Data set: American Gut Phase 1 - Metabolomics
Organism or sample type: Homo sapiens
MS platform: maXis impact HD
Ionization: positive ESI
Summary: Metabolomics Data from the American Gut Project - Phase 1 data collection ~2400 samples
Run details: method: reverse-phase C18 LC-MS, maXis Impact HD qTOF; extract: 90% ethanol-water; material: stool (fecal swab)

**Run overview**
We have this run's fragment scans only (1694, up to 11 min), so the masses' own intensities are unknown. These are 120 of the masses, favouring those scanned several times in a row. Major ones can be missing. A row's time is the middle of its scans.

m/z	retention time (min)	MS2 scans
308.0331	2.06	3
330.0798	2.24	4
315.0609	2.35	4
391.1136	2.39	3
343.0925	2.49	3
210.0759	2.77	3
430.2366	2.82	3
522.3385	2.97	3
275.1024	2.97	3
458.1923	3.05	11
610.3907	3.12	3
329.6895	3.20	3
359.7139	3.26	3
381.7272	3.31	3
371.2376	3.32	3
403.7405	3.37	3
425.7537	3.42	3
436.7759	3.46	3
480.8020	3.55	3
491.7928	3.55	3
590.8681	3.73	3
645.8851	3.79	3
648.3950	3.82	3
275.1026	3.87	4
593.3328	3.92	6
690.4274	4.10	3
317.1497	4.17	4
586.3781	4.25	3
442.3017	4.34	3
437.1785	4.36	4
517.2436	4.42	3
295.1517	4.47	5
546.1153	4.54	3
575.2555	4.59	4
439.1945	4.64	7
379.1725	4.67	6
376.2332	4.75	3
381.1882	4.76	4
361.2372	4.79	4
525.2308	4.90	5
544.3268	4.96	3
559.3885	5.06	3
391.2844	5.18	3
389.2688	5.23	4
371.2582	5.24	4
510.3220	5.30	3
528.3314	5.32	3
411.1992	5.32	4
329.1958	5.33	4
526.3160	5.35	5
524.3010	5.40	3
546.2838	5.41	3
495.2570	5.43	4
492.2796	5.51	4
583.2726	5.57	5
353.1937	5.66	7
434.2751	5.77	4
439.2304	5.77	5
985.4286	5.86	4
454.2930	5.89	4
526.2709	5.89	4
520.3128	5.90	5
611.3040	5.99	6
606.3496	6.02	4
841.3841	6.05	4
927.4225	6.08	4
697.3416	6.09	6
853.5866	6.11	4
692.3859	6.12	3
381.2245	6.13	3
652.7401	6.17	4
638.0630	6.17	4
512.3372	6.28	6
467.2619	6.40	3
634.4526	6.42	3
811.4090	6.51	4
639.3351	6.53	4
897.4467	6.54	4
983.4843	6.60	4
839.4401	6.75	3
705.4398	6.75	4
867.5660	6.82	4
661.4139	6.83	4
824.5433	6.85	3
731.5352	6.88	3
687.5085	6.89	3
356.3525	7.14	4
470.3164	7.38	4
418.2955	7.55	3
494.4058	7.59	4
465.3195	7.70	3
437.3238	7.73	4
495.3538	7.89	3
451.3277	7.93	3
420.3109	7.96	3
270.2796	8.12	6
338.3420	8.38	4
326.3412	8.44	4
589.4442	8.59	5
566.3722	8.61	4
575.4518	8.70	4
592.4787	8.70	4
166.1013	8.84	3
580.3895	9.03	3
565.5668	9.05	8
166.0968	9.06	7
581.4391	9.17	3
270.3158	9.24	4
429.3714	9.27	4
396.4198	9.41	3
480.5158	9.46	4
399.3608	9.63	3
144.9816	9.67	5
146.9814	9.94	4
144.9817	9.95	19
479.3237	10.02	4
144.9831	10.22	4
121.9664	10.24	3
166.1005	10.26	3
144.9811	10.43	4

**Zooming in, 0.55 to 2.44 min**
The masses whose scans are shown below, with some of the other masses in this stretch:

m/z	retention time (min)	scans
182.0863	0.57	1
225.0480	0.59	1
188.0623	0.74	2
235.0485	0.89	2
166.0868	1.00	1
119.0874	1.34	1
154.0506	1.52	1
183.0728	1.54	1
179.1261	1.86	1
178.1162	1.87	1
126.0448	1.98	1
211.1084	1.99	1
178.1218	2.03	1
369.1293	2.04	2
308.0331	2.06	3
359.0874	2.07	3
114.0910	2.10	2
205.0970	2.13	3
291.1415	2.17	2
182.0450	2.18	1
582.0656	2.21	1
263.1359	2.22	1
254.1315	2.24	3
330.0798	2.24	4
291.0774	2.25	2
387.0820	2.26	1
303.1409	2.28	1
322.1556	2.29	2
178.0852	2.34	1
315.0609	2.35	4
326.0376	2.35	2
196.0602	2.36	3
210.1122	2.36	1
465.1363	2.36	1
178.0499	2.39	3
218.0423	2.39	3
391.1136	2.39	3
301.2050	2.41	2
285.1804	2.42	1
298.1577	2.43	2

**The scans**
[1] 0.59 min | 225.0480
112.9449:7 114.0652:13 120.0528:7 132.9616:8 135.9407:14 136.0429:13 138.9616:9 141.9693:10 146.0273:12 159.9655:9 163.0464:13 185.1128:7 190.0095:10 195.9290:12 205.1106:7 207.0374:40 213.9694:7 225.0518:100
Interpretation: Mass differences fit H2O to 207.0374, H2O + NH3 to 190.0095.

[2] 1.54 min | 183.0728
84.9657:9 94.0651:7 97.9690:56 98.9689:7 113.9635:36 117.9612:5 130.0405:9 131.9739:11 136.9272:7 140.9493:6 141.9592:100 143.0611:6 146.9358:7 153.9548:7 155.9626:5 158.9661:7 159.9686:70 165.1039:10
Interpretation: Likely inorganic or metal-containing ion. (p = 0.80)

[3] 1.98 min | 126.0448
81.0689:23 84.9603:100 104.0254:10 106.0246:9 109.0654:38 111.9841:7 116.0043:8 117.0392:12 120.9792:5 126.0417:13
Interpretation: Unknown.

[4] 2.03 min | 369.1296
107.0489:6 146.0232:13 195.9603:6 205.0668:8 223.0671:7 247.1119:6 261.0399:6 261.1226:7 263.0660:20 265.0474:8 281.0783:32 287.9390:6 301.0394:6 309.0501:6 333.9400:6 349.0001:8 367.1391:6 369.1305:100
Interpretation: Best ion formula, uncertain: C19H22NaO6+.

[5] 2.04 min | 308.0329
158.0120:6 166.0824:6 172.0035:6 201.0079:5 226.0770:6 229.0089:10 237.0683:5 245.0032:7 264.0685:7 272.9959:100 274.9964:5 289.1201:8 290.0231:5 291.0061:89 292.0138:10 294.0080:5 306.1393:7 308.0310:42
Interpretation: Best ion formula, uncertain: C12H10N3O5S+. (p = 0.61).
Assigned peaks:
- 290.0231: C12H8N3O4S+ (loss of H2O)
- 291.0061: C12H7N2O5S+ (loss of NH3)
- 308.0310: C12H10N3O5S+ precursor

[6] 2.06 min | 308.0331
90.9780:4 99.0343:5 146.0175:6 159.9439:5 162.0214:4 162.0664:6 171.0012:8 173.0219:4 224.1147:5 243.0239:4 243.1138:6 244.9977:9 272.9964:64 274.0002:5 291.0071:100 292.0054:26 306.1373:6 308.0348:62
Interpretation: Mass differences fit NH3 to 291.0071, H2O + NH3 to 272.9964. Candidate ion formulas, none certain: C12H10N3O5S+ 0.74. If right, neutral C12H9N3O5S, [M+H]+. If C12H10N3O5S+: assigned product ions: 291.0071 C12H7N2O5S+, 162.0664 C8H8N3O+.

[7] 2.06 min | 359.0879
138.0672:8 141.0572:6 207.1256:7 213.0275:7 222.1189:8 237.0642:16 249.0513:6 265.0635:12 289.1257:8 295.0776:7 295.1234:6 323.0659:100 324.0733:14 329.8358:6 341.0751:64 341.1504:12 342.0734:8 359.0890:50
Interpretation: Best ion formula, uncertain: C17H15N2O7+. (p = 0.63).
Assigned peaks:
- 237.0642: C14H9N2O2+
- 249.0513: C11H9N2O5+
- 323.0659: C17H11N2O5+ (loss of 2 H2O)
- 324.0733: C17H12N2O5+•
- 341.0751: C17H13N2O6+ (loss of H2O)
- 359.0890: C17H15N2O7+ precursor

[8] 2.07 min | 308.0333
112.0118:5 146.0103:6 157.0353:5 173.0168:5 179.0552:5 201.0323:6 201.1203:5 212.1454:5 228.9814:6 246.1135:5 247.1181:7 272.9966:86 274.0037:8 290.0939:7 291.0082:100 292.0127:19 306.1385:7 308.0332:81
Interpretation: Mass differences fit H2O + NH3 to 272.9966. Candidate ion formulas, none certain: C12H10N3O5S+ 0.78. If right, neutral C12H9N3O5S, [M+H]+. If C12H10N3O5S+: fragments: 291.0082 C12H7N2O5S+, 173.0168 C9H5N2S+.

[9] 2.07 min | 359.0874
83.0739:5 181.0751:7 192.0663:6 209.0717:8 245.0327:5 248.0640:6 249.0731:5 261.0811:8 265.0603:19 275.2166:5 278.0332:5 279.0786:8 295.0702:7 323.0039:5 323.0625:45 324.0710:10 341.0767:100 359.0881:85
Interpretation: Best ion formula, uncertain: C17H15N2O7+. (p = 0.66).
Assigned peaks:
- 181.0751: C12H9N2+
- 192.0663: C10H10NO3+
- 209.0717: C13H9N2O+
- 265.0603: C15H9N2O3+ (loss of C2H6O4)
- 295.0702: C16H11N2O4+ (loss of CH2O2 + H2O)
- 341.0767: C17H13N2O6+ (loss of H2O)
- 359.0881: C17H15N2O7+ precursor

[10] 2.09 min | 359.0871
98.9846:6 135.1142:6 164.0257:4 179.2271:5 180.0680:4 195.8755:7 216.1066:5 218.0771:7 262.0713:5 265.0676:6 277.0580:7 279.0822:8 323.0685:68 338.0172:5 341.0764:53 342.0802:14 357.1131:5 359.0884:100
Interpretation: Mass differences fit H2O to 341.0764. Candidate ion formulas, none certain: C12H20N2NaO7S+ 0.23.

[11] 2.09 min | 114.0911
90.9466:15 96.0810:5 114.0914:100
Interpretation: Composition C6H12NO+; not identified further. This scan alone may not settle the call.

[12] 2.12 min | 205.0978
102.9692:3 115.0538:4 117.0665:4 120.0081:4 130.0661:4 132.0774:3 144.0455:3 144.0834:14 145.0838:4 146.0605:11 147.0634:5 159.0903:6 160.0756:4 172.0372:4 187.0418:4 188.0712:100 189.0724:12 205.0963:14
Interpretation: Likely Tryptophan, NC(Cc1c[nH]c2ccccc12)C(=O)O (C11H12N2O2, [M+H]+). This scan alone may not settle the call. (p = 0.71).
Assigned peaks:
- 115.0538: C9H7+ (loss of C2H6N2O2)
- 117.0665: C4H9N2O2+ (loss of C7H4)
- 146.0605: C9H8NO+ (loss of C2H5NO)
- 160.0756: C10H10NO+ (loss of CH3NO)
- 188.0712: C11H10NO2+ (loss of NH3)
- 205.0963: C11H13N2O2+ precursor
Possible structures for C11H12N2O2 [M+H]+ (probability):
- Tryptophan, NC(Cc1c[nH]c2ccccc12)C(=O)O 0.71
- something else 0.29

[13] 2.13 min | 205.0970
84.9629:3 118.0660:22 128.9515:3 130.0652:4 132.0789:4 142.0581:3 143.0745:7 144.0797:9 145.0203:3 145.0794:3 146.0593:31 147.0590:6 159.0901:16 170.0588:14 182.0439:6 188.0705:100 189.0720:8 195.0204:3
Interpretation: Likely Tryptophan, NC(Cc1c[nH]c2ccccc12)C(=O)O (C11H12N2O2, [M+H]+). (p = 0.87). Likely class: Indoles and derivatives. This scan alone may not settle the call.
Assigned peaks:
- 130.0652: C9H8N+ indolylmethyl (quinolinium)
- 144.0797: C10H10N+ (loss of CH3NO2)
- 146.0593: C9H8NO+ (loss of C2H5NO)
- 170.0588: C11H8NO+ (loss of H2O + NH3)
- 188.0705: C11H10NO2+ (loss of NH3)
Possible structures for C11H12N2O2 [M+H]+ (probability):
- Tryptophan, NC(Cc1c[nH]c2ccccc12)C(=O)O 0.87
- something else 0.13

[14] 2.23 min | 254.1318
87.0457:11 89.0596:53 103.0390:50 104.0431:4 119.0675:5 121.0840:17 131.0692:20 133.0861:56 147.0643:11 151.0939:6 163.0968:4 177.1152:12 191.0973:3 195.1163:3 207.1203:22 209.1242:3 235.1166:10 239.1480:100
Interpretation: No confident match or formula.

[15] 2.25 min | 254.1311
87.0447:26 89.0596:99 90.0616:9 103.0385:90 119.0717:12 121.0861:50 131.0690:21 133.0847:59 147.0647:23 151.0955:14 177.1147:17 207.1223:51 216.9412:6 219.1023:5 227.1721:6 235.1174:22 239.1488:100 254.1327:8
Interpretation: No annotation.

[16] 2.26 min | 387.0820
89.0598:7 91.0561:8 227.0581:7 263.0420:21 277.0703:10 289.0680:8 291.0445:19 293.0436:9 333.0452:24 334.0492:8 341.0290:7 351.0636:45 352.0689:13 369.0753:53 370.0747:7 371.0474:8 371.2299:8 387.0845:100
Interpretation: Small ions: 89.0598 C4H9O2+.

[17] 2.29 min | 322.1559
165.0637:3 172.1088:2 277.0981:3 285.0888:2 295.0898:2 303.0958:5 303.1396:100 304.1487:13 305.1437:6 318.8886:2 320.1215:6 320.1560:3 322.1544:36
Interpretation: Candidate ion formulas, none certain: C17H25NO3P+ 0.10.

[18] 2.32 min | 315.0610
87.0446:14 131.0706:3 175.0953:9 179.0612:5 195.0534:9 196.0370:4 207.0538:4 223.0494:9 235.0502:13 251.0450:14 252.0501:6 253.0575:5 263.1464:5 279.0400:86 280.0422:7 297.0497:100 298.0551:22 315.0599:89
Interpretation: Likely formula C15H10N2O6 ([M+H]+, ion C15H11N2O6+). (p = 0.96).
Assigned peaks:
- 179.0612: C12H7N2+
- 223.0494: C13H7N2O2+ (loss of C2H4O4)
- 297.0497: C15H9N2O5+ (loss of H2O)
- 315.0599: C15H11N2O6+ precursor

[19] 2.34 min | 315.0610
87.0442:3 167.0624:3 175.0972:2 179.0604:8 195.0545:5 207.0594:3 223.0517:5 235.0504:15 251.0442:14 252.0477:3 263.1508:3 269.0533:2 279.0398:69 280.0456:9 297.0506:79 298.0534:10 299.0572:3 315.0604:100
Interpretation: Likely formula C15H10N2O6 ([M+H]+, ion C15H11N2O6+). (p = 0.99).
Assigned peaks:
- 179.0604: C12H7N2+
- 195.0545: C12H7N2O+
- 297.0506: C15H9N2O5+ (loss of H2O)
- 315.0604: C15H11N2O6+ precursor

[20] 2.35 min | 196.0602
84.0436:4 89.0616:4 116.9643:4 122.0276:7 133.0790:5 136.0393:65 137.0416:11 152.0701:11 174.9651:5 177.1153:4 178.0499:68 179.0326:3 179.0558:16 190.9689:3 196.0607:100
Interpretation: Composition C9H10NO4+; not identified further. (p = 1.00).
Assigned peaks:
- 84.0436: C4H6NO+
- 136.0393: C7H6NO2+ (loss of C2H4O2)
- 152.0701: C8H10NO2+ (loss of CO2)
- 178.0499: C9H8NO3+ (loss of H2O)
- 179.0326: C9H7O4+ (loss of NH3)
- 196.0607: C9H10NO4+ precursor

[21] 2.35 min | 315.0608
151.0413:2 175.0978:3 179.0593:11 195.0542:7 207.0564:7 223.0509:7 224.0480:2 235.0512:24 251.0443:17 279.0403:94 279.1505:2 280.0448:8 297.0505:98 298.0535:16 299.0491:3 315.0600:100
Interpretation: Likely formula C15H10N2O6 ([M+H]+, ion C15H11N2O6+). (p = 0.98).
Assigned peaks:
- 179.0593: C12H7N2+
- 195.0542: C12H7N2O+
- 223.0509: C13H7N2O2+ (loss of C2H4O4)
- 297.0505: C15H9N2O5+ (loss of H2O)
- 315.0600: C15H11N2O6+ precursor

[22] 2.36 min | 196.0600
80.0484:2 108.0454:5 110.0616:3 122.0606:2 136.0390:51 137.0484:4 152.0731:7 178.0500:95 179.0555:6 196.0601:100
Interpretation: Composition C9H10NO4+; not identified further. (p = 1.00).
Assigned peaks:
- 136.0390: C7H6NO2+ (loss of C2H4O2)
- 178.0500: C9H8NO3+ (loss of H2O)
- 196.0601: C9H10NO4+ precursor

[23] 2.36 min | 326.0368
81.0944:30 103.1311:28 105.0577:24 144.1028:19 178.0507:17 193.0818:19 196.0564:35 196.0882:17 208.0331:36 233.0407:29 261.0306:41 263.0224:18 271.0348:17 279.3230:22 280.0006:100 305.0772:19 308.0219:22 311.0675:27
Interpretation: No confident match or formula.

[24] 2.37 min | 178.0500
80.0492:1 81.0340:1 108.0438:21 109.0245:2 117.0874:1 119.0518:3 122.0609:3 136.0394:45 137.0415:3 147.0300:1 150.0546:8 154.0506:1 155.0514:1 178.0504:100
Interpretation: C9H9NO4, seen as [M+H-H2O]+; assigned to N-Acetyl Mesalazine, CC(=O)Nc1ccc(O)c(C(=O)O)c1. (p = 0.91). Likely class: Benzene and substituted derivatives.
Assigned peaks:
- 108.0438: C6H6NO+ (loss of C3H2O2)
- 136.0394: C7H6NO2+ (loss of C2H2O)
- 150.0546: C8H8NO2+ (loss of CO)
- 178.0504: C9H8NO3+ precursor
Possible structures for C9H9NO4 [M+H-H2O]+ (probability):
- N-Acetyl Mesalazine, CC(=O)Nc1ccc(O)c(C(=O)O)c1 0.91
- something else 0.09

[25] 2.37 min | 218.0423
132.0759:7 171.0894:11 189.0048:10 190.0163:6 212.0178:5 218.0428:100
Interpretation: Composition C9H9NNaO4+; not identified further. This ion alone may not settle the call.

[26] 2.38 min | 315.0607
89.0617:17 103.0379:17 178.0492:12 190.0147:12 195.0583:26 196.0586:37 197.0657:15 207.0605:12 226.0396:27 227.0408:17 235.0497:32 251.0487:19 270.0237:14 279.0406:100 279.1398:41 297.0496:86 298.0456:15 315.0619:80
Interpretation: Best ion formula, uncertain: C15H11N2O6+.

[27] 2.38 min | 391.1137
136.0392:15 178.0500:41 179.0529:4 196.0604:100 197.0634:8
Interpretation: Comes out with scan 24, and the two masses fit one molecule, C9H9NO4, as [M+H-H2O]+ there and [2M+H]+ here. So this ion is probably C18H19N2O8+.
Assigned peaks:
- 136.0392: C7H6NO2+
- 178.0500: C9H8NO3+
- 196.0604: C9H10NO4+

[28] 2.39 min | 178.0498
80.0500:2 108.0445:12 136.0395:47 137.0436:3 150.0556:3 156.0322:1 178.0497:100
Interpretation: Best ion formula, uncertain: C9H8NO3+. (p = 0.51).
Assigned peaks:
- 80.0500: C5H6N+ (loss of C4H2O3)
- 108.0445: C6H6NO+ (loss of C3H2O2)
- 136.0395: C7H6NO2+ (loss of C2H2O)
- 150.0556: C8H8NO2+ (loss of CO)
- 178.0497: C9H8NO3+ precursor

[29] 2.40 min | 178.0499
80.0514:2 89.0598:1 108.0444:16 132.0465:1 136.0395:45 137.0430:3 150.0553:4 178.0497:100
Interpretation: Composition C9H8NO3+; not identified further. (p = 1.00). Likely class: Benzene and substituted derivatives.
Assigned peaks:
- 108.0444: C6H6NO+ (loss of C3H2O2)
- 136.0395: C7H6NO2+ (loss of C2H2O)
- 150.0553: C8H8NO2+ (loss of CO)
- 178.0497: C9H8NO3+ precursor

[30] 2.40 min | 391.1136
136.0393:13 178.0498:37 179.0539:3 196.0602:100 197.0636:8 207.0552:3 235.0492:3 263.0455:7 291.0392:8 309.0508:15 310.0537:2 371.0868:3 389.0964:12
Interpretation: Elutes with scan 24, and together they fit one molecule, C9H9NO4, as [M+H-H2O]+ there and [2M+H]+ here. That would make the ion C18H19N2O8+.
Assigned peaks:
- 136.0393: C7H6NO2+
- 178.0498: C9H8NO3+
- 196.0602: C9H10NO4+
- 309.0508: C16H9N2O5+

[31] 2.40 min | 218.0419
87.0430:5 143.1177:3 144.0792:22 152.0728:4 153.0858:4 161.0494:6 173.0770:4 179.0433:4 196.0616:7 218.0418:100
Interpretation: Composition C9H9NNaO4+; not identified further. This ion alone may not settle the call.

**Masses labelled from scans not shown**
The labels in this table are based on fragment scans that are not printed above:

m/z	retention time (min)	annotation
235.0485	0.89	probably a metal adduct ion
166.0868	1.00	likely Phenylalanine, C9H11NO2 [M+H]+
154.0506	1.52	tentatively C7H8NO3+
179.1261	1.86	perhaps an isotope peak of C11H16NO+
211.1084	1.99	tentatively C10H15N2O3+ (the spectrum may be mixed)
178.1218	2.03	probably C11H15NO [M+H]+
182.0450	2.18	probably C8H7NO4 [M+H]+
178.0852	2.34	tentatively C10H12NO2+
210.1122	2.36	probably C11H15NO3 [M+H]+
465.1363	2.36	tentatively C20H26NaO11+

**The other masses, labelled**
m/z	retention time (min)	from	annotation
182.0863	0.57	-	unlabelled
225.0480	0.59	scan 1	unlabelled
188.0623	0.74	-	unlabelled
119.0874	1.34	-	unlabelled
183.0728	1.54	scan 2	probably an inorganic or metal-containing ion
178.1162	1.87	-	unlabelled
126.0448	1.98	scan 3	unlabelled
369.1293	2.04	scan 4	tentatively C19H22NaO6+
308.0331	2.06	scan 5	tentatively C12H10N3O5S+
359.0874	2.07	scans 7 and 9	tentatively C17H15N2O7+
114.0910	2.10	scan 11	probably C6H12NO+
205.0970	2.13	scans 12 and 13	likely Tryptophan, C11H12N2O2 [M+H]+
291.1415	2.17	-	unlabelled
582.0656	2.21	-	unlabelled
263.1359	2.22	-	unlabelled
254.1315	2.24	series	probably an ethoxylated polymer, one of a series with steps of C2H4O
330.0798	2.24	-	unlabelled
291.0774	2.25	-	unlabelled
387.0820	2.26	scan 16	unlabelled
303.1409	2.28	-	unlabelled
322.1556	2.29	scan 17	unlabelled
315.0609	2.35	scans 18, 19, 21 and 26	probably C15H10N2O6 [M+H]+
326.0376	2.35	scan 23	unlabelled
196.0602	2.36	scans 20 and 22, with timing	probably [M+H]+ of the molecule that gives 178.0499 (N-Acetyl Mesalazine)
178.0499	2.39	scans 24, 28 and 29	N-Acetyl Mesalazine, C9H9NO4 [M+H-H2O]+
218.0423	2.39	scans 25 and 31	probably C9H9NNaO4+
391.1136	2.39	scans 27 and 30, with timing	probably [2M+H]+ of the molecule that gives 178.0499 (N-Acetyl Mesalazine)
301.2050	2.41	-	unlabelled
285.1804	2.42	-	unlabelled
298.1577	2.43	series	probably an ethoxylated polymer, one of a series with steps of C2H4O

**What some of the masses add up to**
- At 2.39 min, 3 masses probably come from one molecule, N-Acetyl Mesalazine (C9H9NO4): 178.0499 [M+H-H2O]+, 196.0602 [M+H]+ and 391.1136 [2M+H]+.